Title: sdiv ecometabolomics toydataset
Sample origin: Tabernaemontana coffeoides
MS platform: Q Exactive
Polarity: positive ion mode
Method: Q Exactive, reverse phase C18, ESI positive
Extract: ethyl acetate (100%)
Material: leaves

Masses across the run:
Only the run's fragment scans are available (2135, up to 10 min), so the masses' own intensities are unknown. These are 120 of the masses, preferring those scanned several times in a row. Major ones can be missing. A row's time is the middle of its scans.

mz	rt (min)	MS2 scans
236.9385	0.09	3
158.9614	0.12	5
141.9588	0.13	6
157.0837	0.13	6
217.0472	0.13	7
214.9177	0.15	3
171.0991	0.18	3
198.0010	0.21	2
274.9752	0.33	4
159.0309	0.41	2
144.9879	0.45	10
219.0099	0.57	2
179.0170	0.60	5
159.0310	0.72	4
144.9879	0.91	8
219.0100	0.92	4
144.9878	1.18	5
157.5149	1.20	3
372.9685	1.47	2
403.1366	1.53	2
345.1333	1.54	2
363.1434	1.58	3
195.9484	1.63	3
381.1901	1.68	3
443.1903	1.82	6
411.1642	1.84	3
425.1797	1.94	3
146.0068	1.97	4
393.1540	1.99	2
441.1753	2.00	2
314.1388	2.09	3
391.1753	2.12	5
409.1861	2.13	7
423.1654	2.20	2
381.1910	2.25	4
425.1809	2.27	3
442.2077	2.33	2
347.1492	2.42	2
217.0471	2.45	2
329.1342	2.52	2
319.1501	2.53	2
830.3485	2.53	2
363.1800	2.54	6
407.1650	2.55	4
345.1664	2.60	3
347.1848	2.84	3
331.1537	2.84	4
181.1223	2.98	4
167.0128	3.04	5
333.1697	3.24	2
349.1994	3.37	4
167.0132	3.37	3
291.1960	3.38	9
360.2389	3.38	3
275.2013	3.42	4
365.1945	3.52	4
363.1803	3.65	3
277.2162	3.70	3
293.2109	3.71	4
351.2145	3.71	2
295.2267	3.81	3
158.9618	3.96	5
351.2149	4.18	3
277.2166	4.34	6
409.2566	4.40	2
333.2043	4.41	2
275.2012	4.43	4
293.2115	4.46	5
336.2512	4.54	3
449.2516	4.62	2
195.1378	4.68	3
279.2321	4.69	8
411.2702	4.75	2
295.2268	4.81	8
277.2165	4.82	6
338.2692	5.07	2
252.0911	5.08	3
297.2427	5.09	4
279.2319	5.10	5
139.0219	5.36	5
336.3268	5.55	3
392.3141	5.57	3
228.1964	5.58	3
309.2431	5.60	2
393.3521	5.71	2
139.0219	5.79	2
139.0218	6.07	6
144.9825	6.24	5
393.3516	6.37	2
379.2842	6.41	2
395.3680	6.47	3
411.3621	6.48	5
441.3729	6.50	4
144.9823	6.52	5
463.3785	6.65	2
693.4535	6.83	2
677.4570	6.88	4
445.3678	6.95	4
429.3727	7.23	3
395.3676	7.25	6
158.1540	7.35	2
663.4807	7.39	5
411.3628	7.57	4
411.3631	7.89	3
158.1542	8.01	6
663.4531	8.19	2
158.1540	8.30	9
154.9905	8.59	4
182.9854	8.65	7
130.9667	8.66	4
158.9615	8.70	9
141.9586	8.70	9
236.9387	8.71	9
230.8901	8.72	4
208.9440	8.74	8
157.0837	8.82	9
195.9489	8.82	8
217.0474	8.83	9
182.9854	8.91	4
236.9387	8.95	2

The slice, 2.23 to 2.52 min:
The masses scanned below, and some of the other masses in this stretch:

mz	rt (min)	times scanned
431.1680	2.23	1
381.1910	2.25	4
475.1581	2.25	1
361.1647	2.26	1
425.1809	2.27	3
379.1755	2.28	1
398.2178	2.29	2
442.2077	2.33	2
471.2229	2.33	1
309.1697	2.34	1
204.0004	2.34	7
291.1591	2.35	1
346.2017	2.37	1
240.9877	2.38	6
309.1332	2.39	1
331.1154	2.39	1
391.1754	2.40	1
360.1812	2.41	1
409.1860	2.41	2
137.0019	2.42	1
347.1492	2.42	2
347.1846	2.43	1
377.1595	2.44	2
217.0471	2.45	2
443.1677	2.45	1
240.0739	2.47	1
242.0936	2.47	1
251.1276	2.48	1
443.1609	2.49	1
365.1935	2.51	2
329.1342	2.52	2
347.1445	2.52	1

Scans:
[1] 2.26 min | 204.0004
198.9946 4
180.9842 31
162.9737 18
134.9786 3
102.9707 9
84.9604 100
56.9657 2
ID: Likely inorganic or metal-containing ion.

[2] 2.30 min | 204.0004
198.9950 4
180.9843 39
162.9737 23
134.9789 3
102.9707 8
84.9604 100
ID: Likely inorganic or metal-containing ion.

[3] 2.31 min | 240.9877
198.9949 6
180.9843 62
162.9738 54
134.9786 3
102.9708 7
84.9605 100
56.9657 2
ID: Likely inorganic or metal-containing ion.

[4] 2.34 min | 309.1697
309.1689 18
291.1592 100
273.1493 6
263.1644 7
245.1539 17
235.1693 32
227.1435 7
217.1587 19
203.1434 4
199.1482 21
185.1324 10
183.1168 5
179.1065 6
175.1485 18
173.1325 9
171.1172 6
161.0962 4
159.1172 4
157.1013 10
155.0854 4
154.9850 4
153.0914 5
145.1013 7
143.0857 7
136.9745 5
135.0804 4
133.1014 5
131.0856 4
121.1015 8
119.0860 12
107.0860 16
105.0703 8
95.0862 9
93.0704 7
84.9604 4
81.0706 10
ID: Ion C17H25O5+, likely [M+H]+ of C17H24O5; structure open.

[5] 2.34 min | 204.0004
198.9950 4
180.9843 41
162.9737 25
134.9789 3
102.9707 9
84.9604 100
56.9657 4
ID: Likely inorganic or metal-containing ion.

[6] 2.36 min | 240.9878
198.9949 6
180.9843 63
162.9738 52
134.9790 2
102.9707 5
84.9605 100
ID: Likely inorganic or metal-containing ion.

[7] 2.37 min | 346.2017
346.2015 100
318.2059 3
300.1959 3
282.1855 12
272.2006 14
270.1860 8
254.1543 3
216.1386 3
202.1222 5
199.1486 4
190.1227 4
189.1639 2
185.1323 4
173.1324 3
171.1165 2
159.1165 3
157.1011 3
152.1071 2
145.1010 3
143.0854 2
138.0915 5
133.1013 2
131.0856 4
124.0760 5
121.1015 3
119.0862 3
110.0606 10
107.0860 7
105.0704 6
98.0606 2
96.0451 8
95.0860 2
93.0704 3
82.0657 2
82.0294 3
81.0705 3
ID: Ion formula C20H28NO4+; adduct and structure open.

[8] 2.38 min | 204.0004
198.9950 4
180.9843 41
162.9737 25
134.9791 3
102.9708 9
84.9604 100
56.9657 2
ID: Likely inorganic or metal-containing ion.

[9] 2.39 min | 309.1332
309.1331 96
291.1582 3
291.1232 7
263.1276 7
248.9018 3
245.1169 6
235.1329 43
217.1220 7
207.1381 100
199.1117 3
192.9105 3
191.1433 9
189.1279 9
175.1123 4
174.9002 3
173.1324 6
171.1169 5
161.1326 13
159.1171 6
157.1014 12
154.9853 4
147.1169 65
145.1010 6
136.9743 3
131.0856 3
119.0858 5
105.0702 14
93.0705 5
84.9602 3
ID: Ion C16H21O6+, likely [M+H]+ of C16H20O6; structure open.

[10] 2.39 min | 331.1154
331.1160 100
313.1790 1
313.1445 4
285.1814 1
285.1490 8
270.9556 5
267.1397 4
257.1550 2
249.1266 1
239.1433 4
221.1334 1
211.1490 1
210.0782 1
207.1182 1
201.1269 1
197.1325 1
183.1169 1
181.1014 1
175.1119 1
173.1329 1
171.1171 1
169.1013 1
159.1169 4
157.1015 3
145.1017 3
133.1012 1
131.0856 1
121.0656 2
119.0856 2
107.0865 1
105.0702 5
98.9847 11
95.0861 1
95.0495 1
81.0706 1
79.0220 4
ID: Elutes with scan 9, and the two masses fit one molecule, C16H20O6, as [M+H]+ there and [M+Na]+ here. The ion is then C16H20NaO6+.

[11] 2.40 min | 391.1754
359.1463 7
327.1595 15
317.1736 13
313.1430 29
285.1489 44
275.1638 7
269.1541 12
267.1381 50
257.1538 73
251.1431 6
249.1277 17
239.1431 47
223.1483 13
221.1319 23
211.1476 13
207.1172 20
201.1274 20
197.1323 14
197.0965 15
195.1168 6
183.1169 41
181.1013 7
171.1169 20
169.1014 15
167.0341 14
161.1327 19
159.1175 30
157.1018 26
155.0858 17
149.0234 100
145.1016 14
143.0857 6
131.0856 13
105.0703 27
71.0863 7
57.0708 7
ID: Neutral losses: CH2O2 + H2O to 327.1595, C2H2O3 to 317.1736. Low-mass fragments fit 159.1175 C12H15+, 157.1018 C12H13+, 145.1016 C11H13+, 105.0703 C8H9+, 71.0863 C5H11+. Candidate ion formulas, none certain: C21H27O7+ 0.69. If right, neutral C21H26O7, [M+H]+. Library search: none.

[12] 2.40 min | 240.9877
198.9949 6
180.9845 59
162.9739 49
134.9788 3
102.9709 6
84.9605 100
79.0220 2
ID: Likely inorganic or metal-containing ion.

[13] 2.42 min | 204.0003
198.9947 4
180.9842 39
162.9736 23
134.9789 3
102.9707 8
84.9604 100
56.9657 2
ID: Likely inorganic or metal-containing ion.

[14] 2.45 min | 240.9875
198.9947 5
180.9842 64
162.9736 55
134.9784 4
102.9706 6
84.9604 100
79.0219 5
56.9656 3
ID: Likely inorganic or metal-containing ion.

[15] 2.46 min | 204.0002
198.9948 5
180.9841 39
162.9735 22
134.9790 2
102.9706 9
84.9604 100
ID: Likely inorganic or metal-containing ion.

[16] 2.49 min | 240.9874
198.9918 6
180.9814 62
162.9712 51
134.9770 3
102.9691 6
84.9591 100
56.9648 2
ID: Likely inorganic or metal-containing ion.

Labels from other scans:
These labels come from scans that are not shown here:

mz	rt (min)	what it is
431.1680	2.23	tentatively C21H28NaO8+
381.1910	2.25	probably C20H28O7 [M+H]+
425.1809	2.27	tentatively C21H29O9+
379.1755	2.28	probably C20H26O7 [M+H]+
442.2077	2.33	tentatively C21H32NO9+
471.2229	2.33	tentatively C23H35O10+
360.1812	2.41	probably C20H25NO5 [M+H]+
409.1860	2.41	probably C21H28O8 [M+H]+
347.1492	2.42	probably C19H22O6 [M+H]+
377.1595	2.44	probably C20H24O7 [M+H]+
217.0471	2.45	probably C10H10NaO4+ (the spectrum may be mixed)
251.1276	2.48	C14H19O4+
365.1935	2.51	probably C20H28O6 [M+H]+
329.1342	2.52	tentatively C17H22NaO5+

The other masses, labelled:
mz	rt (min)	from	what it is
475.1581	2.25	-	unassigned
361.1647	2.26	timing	probably [M+H-H2O]+ of the molecule that gives 379.1755 (C20H26O7)
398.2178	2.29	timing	probably [M+NH4]+ of the molecule that gives 381.1910 (C20H28O7)
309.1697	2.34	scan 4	probably C17H24O5 [M+H]+
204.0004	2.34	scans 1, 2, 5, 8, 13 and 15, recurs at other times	probably an inorganic or metal-containing ion (perhaps background, or a peak's tail)
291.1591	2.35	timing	probably [M+H-H2O]+ of the molecule that gives 309.1697 (C17H24O5)
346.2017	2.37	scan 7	C20H28NO4+
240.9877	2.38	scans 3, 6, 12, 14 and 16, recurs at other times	probably an inorganic or metal-containing ion (perhaps background, or a peak's tail)
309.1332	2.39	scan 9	probably C16H20O6 [M+H]+
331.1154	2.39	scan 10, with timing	probably [M+Na]+ of the molecule that gives 309.1332 (C16H20O6)
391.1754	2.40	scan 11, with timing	probably [M+H-H2O]+ of the molecule that gives 409.1860 (C21H28O8)
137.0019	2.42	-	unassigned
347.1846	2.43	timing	probably [M+H-H2O]+ of the molecule that gives 365.1935 (C20H28O6)
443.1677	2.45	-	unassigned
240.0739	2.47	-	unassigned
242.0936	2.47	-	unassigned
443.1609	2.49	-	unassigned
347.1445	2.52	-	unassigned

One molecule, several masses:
- At 2.25 min, 2 masses probably come from one molecule, C20H28O7: 381.1910 [M+H]+ and 398.2178 [M+NH4]+.
- At 2.28 min, 2 masses probably come from one molecule, C20H26O7: 379.1755 [M+H]+ and 361.1647 [M+H-H2O]+.
- At 2.34 min, 2 masses probably come from one molecule, C17H24O5: 309.1697 [M+H]+ and 291.1591 [M+H-H2O]+.
- At 2.39 min, 2 masses probably come from one molecule, C16H20O6: 309.1332 [M+H]+ and 331.1154 [M+Na]+.
- At 2.41 min, 2 masses probably come from one molecule, C21H28O8: 409.1860 [M+H]+ and 391.1754 [M+H-H2O]+.
- At 2.51 min, 2 masses probably come from one molecule, C20H28O6: 365.1935 [M+H]+ and 347.1846 [M+H-H2O]+.